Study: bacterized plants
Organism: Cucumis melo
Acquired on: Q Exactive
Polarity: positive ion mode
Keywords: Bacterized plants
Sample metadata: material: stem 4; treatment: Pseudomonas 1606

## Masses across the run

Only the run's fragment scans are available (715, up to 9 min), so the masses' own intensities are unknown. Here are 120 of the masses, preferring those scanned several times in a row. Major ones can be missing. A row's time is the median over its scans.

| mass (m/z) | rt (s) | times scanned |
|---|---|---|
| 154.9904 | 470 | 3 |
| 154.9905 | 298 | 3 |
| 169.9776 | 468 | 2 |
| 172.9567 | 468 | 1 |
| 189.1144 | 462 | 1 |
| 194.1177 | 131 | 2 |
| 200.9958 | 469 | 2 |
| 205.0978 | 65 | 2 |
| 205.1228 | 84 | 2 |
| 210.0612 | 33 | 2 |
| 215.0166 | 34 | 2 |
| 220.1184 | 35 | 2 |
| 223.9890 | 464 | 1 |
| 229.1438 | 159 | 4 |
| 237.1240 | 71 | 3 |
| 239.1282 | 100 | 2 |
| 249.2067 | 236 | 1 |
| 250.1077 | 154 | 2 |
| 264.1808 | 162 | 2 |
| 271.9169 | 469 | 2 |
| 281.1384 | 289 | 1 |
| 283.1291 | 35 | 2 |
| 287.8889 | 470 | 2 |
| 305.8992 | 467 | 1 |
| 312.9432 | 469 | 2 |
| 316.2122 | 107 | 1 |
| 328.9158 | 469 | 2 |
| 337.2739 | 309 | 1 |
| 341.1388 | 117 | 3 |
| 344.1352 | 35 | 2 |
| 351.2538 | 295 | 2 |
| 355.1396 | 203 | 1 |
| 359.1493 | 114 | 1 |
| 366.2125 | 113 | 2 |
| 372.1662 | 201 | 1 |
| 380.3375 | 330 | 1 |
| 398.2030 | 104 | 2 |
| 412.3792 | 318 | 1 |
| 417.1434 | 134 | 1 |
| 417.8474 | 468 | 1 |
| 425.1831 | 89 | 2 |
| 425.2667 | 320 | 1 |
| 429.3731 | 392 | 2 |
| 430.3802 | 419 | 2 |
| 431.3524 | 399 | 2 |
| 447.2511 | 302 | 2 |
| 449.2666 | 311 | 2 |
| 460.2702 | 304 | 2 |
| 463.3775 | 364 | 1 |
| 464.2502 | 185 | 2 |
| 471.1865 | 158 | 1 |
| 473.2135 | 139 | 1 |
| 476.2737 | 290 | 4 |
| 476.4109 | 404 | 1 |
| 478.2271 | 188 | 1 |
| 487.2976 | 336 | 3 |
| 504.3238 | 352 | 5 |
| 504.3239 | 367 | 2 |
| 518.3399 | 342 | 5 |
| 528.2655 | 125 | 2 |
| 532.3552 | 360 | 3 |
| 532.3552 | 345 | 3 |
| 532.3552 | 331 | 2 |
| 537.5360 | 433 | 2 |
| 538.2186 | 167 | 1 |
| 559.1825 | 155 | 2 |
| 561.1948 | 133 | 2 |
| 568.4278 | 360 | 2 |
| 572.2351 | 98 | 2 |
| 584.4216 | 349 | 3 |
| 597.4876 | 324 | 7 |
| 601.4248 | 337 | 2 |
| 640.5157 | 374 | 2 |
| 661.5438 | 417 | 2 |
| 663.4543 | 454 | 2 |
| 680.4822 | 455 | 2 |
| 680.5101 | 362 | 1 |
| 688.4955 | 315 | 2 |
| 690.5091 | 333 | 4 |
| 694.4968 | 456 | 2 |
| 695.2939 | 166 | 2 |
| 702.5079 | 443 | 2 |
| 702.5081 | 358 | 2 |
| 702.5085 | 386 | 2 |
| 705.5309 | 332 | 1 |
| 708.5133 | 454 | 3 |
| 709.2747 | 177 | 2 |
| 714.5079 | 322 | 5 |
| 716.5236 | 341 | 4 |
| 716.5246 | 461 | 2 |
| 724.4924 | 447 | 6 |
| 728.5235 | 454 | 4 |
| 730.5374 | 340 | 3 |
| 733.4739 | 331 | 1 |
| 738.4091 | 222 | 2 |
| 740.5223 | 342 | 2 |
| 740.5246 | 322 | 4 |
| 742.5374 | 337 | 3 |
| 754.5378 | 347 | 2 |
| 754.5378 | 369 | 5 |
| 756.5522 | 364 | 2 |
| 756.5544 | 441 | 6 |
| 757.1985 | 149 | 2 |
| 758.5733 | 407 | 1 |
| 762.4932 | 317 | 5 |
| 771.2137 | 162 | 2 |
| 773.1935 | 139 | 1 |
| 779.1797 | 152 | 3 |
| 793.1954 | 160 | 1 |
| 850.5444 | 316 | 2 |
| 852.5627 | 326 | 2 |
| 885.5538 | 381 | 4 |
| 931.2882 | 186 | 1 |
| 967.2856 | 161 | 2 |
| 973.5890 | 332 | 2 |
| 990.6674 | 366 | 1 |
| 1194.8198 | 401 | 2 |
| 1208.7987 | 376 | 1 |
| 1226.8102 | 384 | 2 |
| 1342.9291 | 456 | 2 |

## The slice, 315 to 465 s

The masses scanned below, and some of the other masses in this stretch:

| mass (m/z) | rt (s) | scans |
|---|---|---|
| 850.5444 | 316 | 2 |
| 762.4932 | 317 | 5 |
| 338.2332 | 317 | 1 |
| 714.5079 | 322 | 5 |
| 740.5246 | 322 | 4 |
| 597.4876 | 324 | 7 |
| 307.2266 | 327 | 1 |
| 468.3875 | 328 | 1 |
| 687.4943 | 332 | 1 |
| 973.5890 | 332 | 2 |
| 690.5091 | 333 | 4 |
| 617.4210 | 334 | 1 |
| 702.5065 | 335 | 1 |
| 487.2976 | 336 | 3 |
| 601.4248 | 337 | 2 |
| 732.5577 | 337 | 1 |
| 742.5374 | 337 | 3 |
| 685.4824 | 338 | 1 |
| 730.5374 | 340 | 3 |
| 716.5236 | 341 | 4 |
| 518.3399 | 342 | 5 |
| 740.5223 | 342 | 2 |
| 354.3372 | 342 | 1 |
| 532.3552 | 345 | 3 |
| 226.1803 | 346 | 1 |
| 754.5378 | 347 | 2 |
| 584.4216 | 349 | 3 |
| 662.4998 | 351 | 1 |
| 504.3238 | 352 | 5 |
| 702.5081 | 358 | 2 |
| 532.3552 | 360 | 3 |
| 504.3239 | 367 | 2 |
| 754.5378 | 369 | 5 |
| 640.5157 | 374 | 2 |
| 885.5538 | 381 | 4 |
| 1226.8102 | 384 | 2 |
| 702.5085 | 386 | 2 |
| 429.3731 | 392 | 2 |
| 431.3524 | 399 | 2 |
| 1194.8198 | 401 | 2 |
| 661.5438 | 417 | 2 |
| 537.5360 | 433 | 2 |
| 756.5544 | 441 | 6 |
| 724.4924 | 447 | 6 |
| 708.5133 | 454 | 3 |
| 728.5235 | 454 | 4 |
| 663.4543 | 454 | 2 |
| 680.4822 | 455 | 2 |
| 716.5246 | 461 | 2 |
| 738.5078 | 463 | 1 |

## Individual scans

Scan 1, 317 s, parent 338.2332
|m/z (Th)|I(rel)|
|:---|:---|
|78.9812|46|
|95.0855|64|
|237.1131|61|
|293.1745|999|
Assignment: The ion is C19H32NO4+.
Assigned peaks: 293.1745 C17H25O4+ loss of C2H7N; 237.1131 C13H17O4+ loss of C6H15N; 95.0855 C7H11+

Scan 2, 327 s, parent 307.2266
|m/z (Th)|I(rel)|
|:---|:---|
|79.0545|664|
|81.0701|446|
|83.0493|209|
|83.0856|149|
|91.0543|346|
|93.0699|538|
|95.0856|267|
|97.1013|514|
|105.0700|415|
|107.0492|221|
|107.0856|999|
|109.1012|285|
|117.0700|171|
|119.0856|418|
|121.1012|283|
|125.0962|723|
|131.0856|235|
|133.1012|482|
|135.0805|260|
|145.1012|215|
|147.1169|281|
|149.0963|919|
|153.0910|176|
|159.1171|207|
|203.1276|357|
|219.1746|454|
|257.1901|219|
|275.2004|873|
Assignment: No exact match. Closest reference: FA 18:4;O ([M+H]+ 293.2111), shifted by +14.0157 (+CH2). Ion C19H31O3+, neutral C19H30O3. Probably one more CH2 (methylated form or homolog); the site is not known. The formula is firmer than the structure.
Assigned peaks: 275.2004 C18H27O2+ loss of CH4O; 257.1901 C18H25O+; 159.1171 C12H15+ loss of C7H16O3; 149.0963 C10H13O+ loss of C9H18O2; 147.1169 C11H15+ loss of C8H16O3; 145.1012 C11H13+ loss of C8H18O3; 135.0805 C9H11O+ loss of C10H20O2; 133.1012 C10H13+ loss of C9H18O3; 131.0856 C10H11+ loss of C9H20O3; 125.0962 C8H13O+ loss of C11H18O2; 121.1012 C9H13+ loss of C10H18O3; 119.0856 C9H11+ loss of C10H20O3; 117.0700 C9H9+ loss of C10H22O3; 109.1012 C8H13+ loss of C11H18O3; 107.0856 C8H11+; 107.0492 C7H7O+; 105.0700 C8H9+; 97.1013 C7H13+; 95.0856 C7H11+; 93.0699 C7H9+; 91.0543 C7H7+; 83.0856 C6H11+; 83.0493 C5H7O+; 81.0701 C6H9+; 79.0545 C6H7+

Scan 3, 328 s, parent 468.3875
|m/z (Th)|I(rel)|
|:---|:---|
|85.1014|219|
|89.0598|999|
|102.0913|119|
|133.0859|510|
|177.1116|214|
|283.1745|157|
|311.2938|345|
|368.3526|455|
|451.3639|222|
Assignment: The ion is C24H54NO7+.
Assigned peaks: 451.3639 C24H51O7+ loss of NH3; 368.3526 C23H46NO2+; 283.1745 C12H27O7+ loss of C12H27N; 85.1014 C6H13+

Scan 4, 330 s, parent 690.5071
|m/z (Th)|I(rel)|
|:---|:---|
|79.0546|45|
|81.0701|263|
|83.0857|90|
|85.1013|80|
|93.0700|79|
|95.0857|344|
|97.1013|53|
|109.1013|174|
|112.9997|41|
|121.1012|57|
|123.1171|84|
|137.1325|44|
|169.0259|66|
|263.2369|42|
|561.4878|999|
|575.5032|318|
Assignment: The ion is C37H73NO8P+.
Assigned peaks: 561.4878 C36H65O4+; 263.2369 C18H31O+; 169.0259 C4H10O5P+; 137.1325 C10H17+; 123.1171 C9H15+; 121.1012 C9H13+; 112.9997 CH6O4P+; 109.1013 C8H13+; 97.1013 C7H13+; 95.0857 C7H11+; 93.0700 C7H9+; 85.1013 C6H13+; 83.0857 C6H11+; 81.0701 C6H9+; 79.0546 C6H7+

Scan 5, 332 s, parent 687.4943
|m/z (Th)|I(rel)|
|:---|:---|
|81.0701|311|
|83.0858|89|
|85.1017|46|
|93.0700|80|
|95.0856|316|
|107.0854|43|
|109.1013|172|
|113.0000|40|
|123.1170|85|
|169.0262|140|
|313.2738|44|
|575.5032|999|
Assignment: Likely formula C38H71O8P ([M+H]+, ion C38H72O8P+).
Assigned peaks: 575.5032 C37H67O4+ loss of CH5O4P; 313.2738 C19H37O3+; 169.0262 C4H10O5P+; 123.1170 C9H15+; 113.0000 CH6O4P+; 109.1013 C8H13+; 107.0854 C8H11+; 95.0856 C7H11+; 93.0700 C7H9+; 85.1017 C6H13+; 83.0858 C6H11+; 81.0701 C6H9+

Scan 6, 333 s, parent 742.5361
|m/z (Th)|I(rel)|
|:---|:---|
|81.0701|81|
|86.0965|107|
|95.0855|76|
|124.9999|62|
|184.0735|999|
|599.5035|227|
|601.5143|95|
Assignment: The ion is C41H77NO8P+.
Assigned peaks: 599.5035 C39H67O4+; 184.0735 C5H15NO4P+; 124.9999 C2H6O4P+; 95.0855 C7H11+; 86.0965 C5H12N+; 81.0701 C6H9+

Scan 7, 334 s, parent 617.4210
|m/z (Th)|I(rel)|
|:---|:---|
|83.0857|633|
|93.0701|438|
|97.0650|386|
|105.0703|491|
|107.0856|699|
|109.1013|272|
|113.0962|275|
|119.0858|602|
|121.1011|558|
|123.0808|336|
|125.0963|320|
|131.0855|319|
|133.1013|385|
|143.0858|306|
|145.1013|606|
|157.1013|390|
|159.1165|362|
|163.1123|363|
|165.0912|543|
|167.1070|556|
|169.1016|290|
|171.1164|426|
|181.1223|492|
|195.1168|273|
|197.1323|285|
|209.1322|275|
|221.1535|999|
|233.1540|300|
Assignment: Ion formula probably C40H57O5+. Class: Prenol lipids.
Assigned peaks: 233.1540 C15H21O2+; 221.1535 C14H21O2+; 209.1322 C16H17+; 197.1323 C15H17+; 195.1168 C15H15+; 181.1223 C11H17O2+; 171.1164 C13H15+; 169.1016 C13H13+; 167.1070 C10H15O2+; 165.0912 C10H13O2+; 163.1123 C11H15O+; 159.1165 C12H15+; 157.1013 C12H13+; 145.1013 C11H13+; 143.0858 C11H11+; 133.1013 C10H13+; 131.0855 C10H11+; 125.0963 C8H13O+; 123.0808 C8H11O+; 121.1011 C9H13+; 119.0858 C9H11+; 113.0962 C7H13O+; 109.1013 C8H13+; 107.0856 C8H11+; 105.0703 C8H9+; 97.0650 C6H9O+; 93.0701 C7H9+; 83.0857 C6H11+

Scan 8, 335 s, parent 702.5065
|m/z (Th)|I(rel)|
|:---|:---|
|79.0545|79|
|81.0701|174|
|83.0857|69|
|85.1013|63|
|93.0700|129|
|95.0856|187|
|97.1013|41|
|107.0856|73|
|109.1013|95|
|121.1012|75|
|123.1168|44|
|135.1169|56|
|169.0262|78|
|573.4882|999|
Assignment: The ion is C38H73NO8P+.
Assigned peaks: 573.4882 C37H65O4+; 169.0262 C4H10O5P+; 135.1169 C10H15+; 123.1168 C9H15+; 121.1012 C9H13+; 109.1013 C8H13+; 107.0856 C8H11+; 97.1013 C7H13+; 95.0856 C7H11+; 93.0700 C7H9+; 85.1013 C6H13+; 83.0857 C6H11+; 81.0701 C6H9+; 79.0545 C6H7+

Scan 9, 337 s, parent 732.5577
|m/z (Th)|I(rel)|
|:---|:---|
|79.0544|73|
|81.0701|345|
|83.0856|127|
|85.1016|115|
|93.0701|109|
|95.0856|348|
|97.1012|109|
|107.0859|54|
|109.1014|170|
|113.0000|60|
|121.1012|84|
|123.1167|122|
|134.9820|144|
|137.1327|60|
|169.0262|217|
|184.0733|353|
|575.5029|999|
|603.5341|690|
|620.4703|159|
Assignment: The ion is C40H79NO8P+.
Assigned peaks: 603.5341 C39H71O4+; 575.5029 C37H67O4+; 184.0733 C5H15NO4P+; 169.0262 C4H10O5P+; 137.1327 C10H17+; 123.1167 C9H15+; 121.1012 C9H13+; 113.0000 CH6O4P+; 109.1014 C8H13+; 107.0859 C8H11+; 97.1012 C7H13+; 95.0856 C7H11+; 93.0701 C7H9+; 85.1016 C6H13+; 83.0856 C6H11+; 81.0701 C6H9+; 79.0544 C6H7+

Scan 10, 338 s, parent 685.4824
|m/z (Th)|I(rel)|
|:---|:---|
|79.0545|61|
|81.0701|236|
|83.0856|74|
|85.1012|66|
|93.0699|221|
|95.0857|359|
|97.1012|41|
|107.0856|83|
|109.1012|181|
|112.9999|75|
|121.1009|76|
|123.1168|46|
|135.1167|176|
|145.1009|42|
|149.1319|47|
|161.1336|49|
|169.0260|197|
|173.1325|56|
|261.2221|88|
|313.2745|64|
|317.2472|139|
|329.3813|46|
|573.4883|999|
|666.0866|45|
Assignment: Tentatively CCC=CCC=CCC=CCCCCCCCC(=O)OC(COC(=O)CCCCCCCCCCCCCCC)COP(=O)(O)OC or a related isomer (C38H69O8P, [M+H]+). Class: Glycerophospholipids.
Assigned peaks: 573.4883 C37H65O4+ loss of CH5O4P; 317.2472 C21H33O2+; 313.2745 C19H37O3+; 261.2221 C18H29O+; 173.1325 C13H17+; 169.0260 C4H10O5P+; 161.1336 C12H17+; 149.1319 C11H17+; 145.1009 C11H13+; 135.1167 C10H15+; 123.1168 C9H15+; 121.1009 C9H13+; 112.9999 CH6O4P+; 109.1012 C8H13+; 107.0856 C8H11+; 97.1012 C7H13+; 95.0857 C7H11+; 93.0699 C7H9+; 85.1012 C6H13+; 83.0856 C6H11+; 81.0701 C6H9+; 79.0545 C6H7+

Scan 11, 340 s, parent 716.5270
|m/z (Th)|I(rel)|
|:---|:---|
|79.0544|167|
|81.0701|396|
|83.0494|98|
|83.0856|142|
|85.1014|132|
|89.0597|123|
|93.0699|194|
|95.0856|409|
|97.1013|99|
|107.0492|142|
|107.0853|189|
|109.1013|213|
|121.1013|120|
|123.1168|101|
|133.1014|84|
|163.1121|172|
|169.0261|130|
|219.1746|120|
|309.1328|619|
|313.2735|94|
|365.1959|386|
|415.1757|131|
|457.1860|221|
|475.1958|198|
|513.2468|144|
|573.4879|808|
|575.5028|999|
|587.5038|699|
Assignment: [M+H]+ of PE 34:2, C39H74NO8P (rule-based lipid annotation).
Assigned peaks: 587.5038 C38H67O4+; 575.5028 C37H67O4+ loss of C2H8NO4P; 573.4879 C37H65O4+; 313.2735 C19H37O3+; 219.1746 C15H23O+; 169.0261 C4H10O5P+; 163.1121 C11H15O+; 133.1014 C10H13+; 123.1168 C9H15+; 121.1013 C9H13+; 109.1013 C8H13+; 107.0853 C8H11+; 107.0492 C7H7O+; 97.1013 C7H13+; 95.0856 C7H11+; 93.0699 C7H9+; 85.1014 C6H13+; 83.0856 C6H11+; 83.0494 C5H7O+; 81.0701 C6H9+; 79.0544 C6H7+

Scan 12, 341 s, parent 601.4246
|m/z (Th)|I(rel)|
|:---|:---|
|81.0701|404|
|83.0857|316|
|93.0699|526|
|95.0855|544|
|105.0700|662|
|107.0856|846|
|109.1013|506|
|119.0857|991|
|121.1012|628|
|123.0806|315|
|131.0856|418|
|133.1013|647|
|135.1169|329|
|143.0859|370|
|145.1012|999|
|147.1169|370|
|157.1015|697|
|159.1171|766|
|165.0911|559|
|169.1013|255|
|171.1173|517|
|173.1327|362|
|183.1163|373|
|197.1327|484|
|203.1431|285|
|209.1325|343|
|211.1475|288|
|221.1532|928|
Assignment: The ion is C40H57O4+. Class: Prenol lipids.
Assigned peaks: 221.1532 C14H21O2+; 211.1475 C16H19+; 209.1325 C16H17+; 203.1431 C14H19O+; 197.1327 C15H17+; 183.1163 C14H15+; 173.1327 C13H17+; 171.1173 C13H15+; 169.1013 C13H13+; 165.0911 C10H13O2+; 159.1171 C12H15+; 157.1015 C12H13+; 147.1169 C11H15+; 145.1012 C11H13+; 143.0859 C11H11+; 135.1169 C10H15+; 133.1013 C10H13+; 131.0856 C10H11+; 123.0806 C8H11O+; 121.1012 C9H13+; 119.0857 C9H11+; 109.1013 C8H13+; 107.0856 C8H11+; 105.0700 C8H9+; 95.0855 C7H11+; 93.0699 C7H9+; 83.0857 C6H11+; 81.0701 C6H9+

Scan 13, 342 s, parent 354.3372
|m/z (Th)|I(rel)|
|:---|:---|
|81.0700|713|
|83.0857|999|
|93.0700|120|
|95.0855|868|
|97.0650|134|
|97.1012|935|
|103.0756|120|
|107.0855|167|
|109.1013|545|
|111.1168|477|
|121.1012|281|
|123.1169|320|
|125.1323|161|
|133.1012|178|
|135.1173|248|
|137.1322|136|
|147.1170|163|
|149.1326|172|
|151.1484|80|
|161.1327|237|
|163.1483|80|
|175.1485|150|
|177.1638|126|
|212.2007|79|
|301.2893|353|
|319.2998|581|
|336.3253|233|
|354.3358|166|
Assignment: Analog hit: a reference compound | NCCCCCCCCCCCCCCCC(=O)C1CCCCC1 | [M+H]+ | delta +15.9949 | +O. Formula C22H43NO2, [M+H]+. The formula is firmer than the structure.
Assigned peaks: 354.3358 C22H44NO2+ precursor; 319.2998 C22H39O+ loss of H2O + NH3; 163.1483 C12H19+; 149.1326 C11H17+; 135.1173 C10H15+; 125.1323 C9H17+; 123.1169 C9H15+; 121.1012 C9H13+; 111.1168 C8H15+; 109.1013 C8H13+; 107.0855 C8H11+; 97.1012 C7H13+; 97.0650 C6H9O+; 95.0855 C7H11+; 93.0700 C7H9+; 83.0857 C6H11+; 81.0700 C6H9+

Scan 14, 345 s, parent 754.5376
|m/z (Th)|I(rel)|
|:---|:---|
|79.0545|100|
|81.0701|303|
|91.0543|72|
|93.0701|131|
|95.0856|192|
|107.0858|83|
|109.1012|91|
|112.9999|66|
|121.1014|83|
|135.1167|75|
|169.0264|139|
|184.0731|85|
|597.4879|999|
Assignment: The ion is C40H78NNaO8P+. This ion alone may not settle the call.
Assigned peaks: 135.1167 C10H15+; 121.1014 C9H13+; 109.1012 C8H13+; 107.0858 C8H11+; 95.0856 C7H11+; 93.0701 C7H9+; 91.0543 C7H7+; 81.0701 C6H9+; 79.0545 C6H7+

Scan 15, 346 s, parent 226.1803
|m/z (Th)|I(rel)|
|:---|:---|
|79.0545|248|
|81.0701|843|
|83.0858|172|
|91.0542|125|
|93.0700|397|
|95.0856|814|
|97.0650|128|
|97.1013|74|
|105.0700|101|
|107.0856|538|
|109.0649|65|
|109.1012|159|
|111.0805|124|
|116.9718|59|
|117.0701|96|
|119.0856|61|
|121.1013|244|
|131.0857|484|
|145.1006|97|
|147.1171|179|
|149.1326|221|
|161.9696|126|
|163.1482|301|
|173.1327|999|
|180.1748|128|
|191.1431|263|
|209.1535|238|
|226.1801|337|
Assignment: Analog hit: Brassylic acid | O=C(O)CCCCCCCCCCCC(=O)O | [M+H-H2O]+ | delta -0.9840 | +HN -O. That gives C13H24NO2+. Suggests O replaced by NH (such as acid to amide). The scaffold is a hypothesis.
Assigned peaks: 226.1801 C13H24NO2+ precursor; 209.1535 C13H21O2+ loss of NH3; 191.1431 C13H19O+ loss of H2O + NH3; 180.1748 C12H22N+ loss of CH2O2; 173.1327 C13H17+ loss of 2 H2O + NH3; 163.1482 C12H19+ loss of CH5NO2; 149.1326 C11H17+ loss of C2H7NO2; 147.1171 C11H15+; 145.1006 C11H13+; 131.0857 C10H11+; 121.1013 C9H13+ loss of C4H11NO2; 119.0856 C9H11+; 117.0701 C9H9+; 111.0805 C7H11O+ loss of C6H13NO; 109.1012 C8H13+ loss of C5H11NO2; 107.0856 C8H11+ loss of C5H13NO2; 105.0700 C8H9+; 97.1013 C7H13+ loss of C6H11NO2; 97.0650 C6H9O+ loss of C7H15NO; 95.0856 C7H11+ loss of C6H13NO2; 93.0700 C7H9+ loss of C6H15NO2; 91.0542 C7H7+; 83.0858 C6H11+ loss of C7H13NO2; 81.0701 C6H9+ loss of C7H15NO2; 79.0545 C6H7+ loss of C7H17NO2

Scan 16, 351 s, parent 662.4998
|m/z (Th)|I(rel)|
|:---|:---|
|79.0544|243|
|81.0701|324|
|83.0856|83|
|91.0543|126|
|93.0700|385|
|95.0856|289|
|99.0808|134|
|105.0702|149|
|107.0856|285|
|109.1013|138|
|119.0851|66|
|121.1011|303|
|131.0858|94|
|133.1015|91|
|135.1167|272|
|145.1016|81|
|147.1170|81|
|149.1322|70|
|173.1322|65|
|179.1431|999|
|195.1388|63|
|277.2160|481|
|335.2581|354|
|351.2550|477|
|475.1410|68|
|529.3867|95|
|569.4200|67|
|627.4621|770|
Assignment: The ion is C39H68NO7+.
Assigned peaks: 627.4621 C39H63O6+ loss of H2O + NH3; 569.4200 C36H57O5+; 529.3867 C33H53O5+ loss of C6H15NO2; 351.2550 C24H33NO+•; 335.2581 C21H35O3+; 277.2160 C18H29O2+; 195.1388 C12H19O2+; 179.1431 C12H19O+; 173.1322 C13H17+; 149.1322 C11H17+; 147.1170 C11H15+; 145.1016 C11H13+; 135.1167 C10H15+; 133.1015 C10H13+; 131.0858 C10H11+; 121.1011 C9H13+; 119.0851 C9H11+; 109.1013 C8H13+; 107.0856 C8H11+; 105.0702 C8H9+; 99.0808 C6H11O+; 95.0856 C7H11+; 93.0700 C7H9+; 91.0543 C7H7+; 83.0856 C6H11+; 81.0701 C6H9+; 79.0544 C6H7+

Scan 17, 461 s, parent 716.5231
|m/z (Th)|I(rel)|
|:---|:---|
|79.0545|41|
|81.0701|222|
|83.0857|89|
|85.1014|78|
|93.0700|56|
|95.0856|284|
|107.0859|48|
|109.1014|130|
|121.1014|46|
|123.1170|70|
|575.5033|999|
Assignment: PE 34:2, C39H74NO8P, [M+H]+; phosphatidylethanolamine by its class-specific fragments.
Assigned peaks: 575.5033 C37H67O4+ loss of C2H8NO4P; 123.1170 C9H15+; 121.1014 C9H13+; 109.1014 C8H13+; 107.0859 C8H11+; 95.0856 C7H11+; 93.0700 C7H9+; 85.1014 C6H13+; 83.0857 C6H11+; 81.0701 C6H9+; 79.0545 C6H7+

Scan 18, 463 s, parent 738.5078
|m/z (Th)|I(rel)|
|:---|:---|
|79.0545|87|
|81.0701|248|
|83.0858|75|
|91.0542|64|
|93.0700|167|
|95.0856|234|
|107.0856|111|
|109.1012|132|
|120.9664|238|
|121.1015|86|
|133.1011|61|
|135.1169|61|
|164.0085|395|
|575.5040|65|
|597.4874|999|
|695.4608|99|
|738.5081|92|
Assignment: Elutes with scan 17, and the two masses fit one molecule, C39H74NO8P, as [M+H]+ there and [M+Na]+ here. Going by this scan only: The ion is C41H73NO8P+.
Assigned peaks: 738.5081 C41H73NO8P+ precursor; 597.4874 C39H65O4+ loss of C2H8NO4P; 575.5040 C37H67O4+ loss of C4H6NO4P; 135.1169 C10H15+; 133.1011 C10H13+; 121.1015 C9H13+; 109.1012 C8H13+; 107.0856 C8H11+; 95.0856 C7H11+; 93.0700 C7H9+; 91.0542 C7H7+; 83.0858 C6H11+; 81.0701 C6H9+; 79.0545 C6H7+

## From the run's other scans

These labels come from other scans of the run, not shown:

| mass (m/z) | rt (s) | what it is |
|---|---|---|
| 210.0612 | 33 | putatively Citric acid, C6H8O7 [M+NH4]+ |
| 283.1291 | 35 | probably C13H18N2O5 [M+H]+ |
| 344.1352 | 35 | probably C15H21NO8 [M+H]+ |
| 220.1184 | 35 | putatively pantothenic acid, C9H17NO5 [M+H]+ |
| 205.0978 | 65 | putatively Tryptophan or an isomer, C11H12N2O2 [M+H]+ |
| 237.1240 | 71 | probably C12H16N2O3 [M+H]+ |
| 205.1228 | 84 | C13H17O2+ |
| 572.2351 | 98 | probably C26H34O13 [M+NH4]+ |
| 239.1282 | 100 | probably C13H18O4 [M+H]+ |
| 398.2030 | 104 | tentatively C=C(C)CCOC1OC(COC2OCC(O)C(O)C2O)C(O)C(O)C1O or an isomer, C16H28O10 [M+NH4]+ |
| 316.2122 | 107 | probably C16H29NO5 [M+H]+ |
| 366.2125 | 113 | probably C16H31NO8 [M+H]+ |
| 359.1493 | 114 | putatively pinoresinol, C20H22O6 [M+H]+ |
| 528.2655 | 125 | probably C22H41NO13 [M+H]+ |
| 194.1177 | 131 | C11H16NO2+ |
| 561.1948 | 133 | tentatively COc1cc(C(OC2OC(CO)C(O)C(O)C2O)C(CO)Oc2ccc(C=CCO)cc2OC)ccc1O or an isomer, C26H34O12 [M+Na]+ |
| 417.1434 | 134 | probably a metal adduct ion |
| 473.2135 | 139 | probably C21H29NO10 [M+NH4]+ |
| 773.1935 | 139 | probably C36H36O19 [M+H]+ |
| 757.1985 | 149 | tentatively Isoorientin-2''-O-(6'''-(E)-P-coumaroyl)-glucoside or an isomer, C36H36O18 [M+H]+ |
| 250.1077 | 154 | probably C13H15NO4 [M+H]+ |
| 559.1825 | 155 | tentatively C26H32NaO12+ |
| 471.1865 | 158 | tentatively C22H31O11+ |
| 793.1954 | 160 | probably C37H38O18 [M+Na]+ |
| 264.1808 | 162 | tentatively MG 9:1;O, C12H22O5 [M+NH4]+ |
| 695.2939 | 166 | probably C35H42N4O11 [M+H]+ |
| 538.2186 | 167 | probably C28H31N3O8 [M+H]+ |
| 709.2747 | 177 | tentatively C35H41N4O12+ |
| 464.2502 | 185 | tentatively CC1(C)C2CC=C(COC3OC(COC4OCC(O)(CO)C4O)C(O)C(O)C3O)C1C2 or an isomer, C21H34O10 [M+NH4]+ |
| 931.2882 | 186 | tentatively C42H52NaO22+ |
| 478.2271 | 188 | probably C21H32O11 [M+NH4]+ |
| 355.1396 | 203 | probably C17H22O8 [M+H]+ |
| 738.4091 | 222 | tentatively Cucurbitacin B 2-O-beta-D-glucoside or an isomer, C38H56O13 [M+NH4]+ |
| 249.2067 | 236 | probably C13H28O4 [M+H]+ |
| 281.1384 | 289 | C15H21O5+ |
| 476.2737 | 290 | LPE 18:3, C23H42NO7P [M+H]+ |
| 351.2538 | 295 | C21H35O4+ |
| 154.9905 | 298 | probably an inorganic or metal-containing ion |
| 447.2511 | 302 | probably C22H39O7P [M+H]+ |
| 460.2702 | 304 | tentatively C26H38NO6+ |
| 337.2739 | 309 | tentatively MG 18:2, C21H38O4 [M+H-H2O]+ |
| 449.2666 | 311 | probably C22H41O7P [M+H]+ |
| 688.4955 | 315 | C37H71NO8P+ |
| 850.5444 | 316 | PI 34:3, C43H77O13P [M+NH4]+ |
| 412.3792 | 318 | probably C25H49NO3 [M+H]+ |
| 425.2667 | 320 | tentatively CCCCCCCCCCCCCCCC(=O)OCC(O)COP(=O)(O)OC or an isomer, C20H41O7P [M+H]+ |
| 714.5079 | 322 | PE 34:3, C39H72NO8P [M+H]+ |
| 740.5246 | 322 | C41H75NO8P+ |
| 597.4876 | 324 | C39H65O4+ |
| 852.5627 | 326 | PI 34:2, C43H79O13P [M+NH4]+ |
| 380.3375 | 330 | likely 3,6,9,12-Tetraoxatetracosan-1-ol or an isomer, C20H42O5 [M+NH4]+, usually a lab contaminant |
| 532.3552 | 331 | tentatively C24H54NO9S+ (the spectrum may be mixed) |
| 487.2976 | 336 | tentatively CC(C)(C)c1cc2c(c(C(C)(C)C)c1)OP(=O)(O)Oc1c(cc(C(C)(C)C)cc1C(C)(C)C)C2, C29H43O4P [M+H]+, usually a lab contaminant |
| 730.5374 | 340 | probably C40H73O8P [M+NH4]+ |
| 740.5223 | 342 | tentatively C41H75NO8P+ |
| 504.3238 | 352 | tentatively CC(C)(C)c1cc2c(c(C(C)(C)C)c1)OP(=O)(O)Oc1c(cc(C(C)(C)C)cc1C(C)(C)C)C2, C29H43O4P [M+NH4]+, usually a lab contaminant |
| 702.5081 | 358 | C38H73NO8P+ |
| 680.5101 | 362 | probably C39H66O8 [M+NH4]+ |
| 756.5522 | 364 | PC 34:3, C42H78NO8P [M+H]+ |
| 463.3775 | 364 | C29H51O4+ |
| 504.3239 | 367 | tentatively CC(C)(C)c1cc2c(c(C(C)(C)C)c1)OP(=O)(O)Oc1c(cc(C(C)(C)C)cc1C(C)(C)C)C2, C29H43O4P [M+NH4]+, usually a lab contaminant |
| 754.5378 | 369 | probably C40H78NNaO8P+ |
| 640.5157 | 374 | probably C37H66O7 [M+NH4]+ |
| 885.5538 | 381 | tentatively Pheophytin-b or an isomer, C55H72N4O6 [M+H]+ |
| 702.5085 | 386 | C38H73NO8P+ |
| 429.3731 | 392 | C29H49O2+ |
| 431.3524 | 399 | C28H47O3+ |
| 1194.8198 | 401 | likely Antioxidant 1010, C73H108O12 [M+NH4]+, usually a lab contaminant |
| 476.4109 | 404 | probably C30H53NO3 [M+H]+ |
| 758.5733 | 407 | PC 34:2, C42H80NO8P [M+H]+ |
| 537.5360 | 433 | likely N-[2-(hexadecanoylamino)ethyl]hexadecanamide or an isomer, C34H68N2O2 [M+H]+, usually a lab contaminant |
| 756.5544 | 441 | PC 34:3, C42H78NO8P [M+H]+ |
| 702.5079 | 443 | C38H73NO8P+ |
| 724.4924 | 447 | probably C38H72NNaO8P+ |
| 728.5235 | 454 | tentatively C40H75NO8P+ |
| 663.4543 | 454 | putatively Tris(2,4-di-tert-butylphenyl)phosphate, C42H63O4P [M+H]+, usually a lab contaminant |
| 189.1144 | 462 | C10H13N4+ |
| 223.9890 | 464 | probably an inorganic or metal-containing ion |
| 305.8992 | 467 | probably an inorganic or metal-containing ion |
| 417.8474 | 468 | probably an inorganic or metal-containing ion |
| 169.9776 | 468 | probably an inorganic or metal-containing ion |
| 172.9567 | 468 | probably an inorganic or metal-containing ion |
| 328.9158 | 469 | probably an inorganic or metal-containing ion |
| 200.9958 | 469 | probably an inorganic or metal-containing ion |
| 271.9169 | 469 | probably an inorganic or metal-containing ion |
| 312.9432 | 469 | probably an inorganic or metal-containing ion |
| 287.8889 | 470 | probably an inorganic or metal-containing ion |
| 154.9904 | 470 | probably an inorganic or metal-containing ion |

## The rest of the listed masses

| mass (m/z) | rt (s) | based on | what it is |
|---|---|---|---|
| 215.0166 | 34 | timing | probably [M+Na]+ of the molecule that gives 210.0612 (putatively Citric acid) |
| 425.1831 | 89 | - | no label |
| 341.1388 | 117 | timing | probably [M+H-H2O]+ of the molecule that gives 359.1493 (putatively pinoresinol) |
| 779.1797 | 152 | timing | probably [M+Na]+ of the molecule that gives 757.1985 (C36H36O18) |
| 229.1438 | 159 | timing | probably [M+H-H2O]+ of the molecule that gives 264.1808 (tentatively MG 9:1;O) |
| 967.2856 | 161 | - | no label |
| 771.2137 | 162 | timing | probably [M+H]+ of the molecule that gives 793.1954 (C37H38O18) |
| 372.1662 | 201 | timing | probably [M+NH4]+ of the molecule that gives 355.1396 (C17H22O8) |
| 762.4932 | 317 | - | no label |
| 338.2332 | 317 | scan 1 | C19H32NO4+ |
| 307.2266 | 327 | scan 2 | probably C19H30O3 [M+H]+ |
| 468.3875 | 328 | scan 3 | C24H54NO7+ |
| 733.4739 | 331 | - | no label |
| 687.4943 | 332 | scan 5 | probably C38H71O8P [M+H]+ |
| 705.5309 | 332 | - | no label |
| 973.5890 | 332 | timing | probably [2M+H]+ of the molecule that gives 487.2976 (C29H43O4P), usually a lab contaminant |
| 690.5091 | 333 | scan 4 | C37H73NO8P+ |
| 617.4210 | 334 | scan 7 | tentatively C40H57O5+ |
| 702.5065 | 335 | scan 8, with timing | probably [M+NH4]+ of the molecule that gives 685.4824 (C38H69O8P) |
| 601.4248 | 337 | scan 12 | C40H57O4+ |
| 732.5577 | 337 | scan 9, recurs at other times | C40H79NO8P+ (perhaps background, or a peak's tail) |
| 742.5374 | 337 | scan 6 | C41H77NO8P+ |
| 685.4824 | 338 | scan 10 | tentatively CCC=CCC=CCC=CCCCCCCCC(=O)OC(COC(=O)CCCCCCCCCCCCCCC)COP(=O)(O)OC or an isomer, C38H69O8P [M+H]+ |
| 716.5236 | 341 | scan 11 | PE 34:2, C39H74NO8P [M+H]+ |
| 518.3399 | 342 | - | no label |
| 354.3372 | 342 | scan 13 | probably C22H43NO2 [M+H]+ |
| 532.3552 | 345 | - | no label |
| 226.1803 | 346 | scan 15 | C13H24NO2+ |
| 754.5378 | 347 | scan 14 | probably C40H78NNaO8P+ |
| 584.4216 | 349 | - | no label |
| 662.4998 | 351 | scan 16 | C39H68NO7+ |
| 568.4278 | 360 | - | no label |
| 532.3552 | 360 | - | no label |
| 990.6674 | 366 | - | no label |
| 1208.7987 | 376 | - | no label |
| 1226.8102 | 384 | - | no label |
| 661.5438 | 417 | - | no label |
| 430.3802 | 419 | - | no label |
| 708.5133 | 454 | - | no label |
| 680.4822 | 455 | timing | probably [M+NH4]+ of the molecule that gives 663.4543 (putatively Tris(2,4-di-tert-butylphenyl)phosphate), usually a lab contaminant |
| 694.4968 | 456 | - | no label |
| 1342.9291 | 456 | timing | probably [2M+NH4]+ of the molecule that gives 663.4543 (putatively Tris(2,4-di-tert-butylphenyl)phosphate), usually a lab contaminant |
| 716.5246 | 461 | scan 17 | PE 34:2, C39H74NO8P [M+H]+ |
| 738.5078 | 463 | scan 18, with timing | C41H73NO8P+, though it may just be [M+Na]+ of the molecule that gives 716.5246 (PE 34:2) |

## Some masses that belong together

- At 33 s, 2 masses probably come from one molecule, putatively Citric acid (C6H8O7): 210.0612 [M+NH4]+ and 215.0166 [M+Na]+.
- At 114 s, 2 masses probably come from one molecule, putatively pinoresinol (C20H22O6): 359.1493 [M+H]+ and 341.1388 [M+H-H2O]+.
- At 149 s, 2 masses probably come from one molecule, tentatively Isoorientin-2''-O-(6'''-(E)-P-coumaroyl)-glucoside or an isomer (C36H36O18): 757.1985 [M+H]+ and 779.1797 [M+Na]+.
- At 160 s, 2 masses probably come from one molecule, C37H38O18: 793.1954 [M+Na]+ and 771.2137 [M+H]+.
- At 162 s, 2 masses probably come from one molecule, tentatively MG 9:1;O (C12H22O5): 264.1808 [M+NH4]+ and 229.1438 [M+H-H2O]+.
- At 203 s, 2 masses probably come from one molecule, C17H22O8: 355.1396 [M+H]+ and 372.1662 [M+NH4]+.
- At 336 s, 2 masses probably come from one molecule, tentatively CC(C)(C)c1cc2c(c(C(C)(C)C)c1)OP(=O)(O)Oc1c(cc(C(C)(C)C)cc1C(C)(C)C)C2 (C29H43O4P), usually a lab contaminant: 487.2976 [M+H]+ and 973.5890 [2M+H]+.
- At 338 s, 2 masses probably come from one molecule, tentatively CCC=CCC=CCC=CCCCCCCCC(=O)OC(COC(=O)CCCCCCCCCCCCCCC)COP(=O)(O)OC or an isomer (C38H69O8P): 685.4824 [M+H]+ and 702.5065 [M+NH4]+.
- At 454 s, 3 masses probably come from one molecule, putatively Tris(2,4-di-tert-butylphenyl)phosphate (C42H63O4P), usually a lab contaminant: 663.4543 [M+H]+, 680.4822 [M+NH4]+ and 1342.9291 [2M+NH4]+.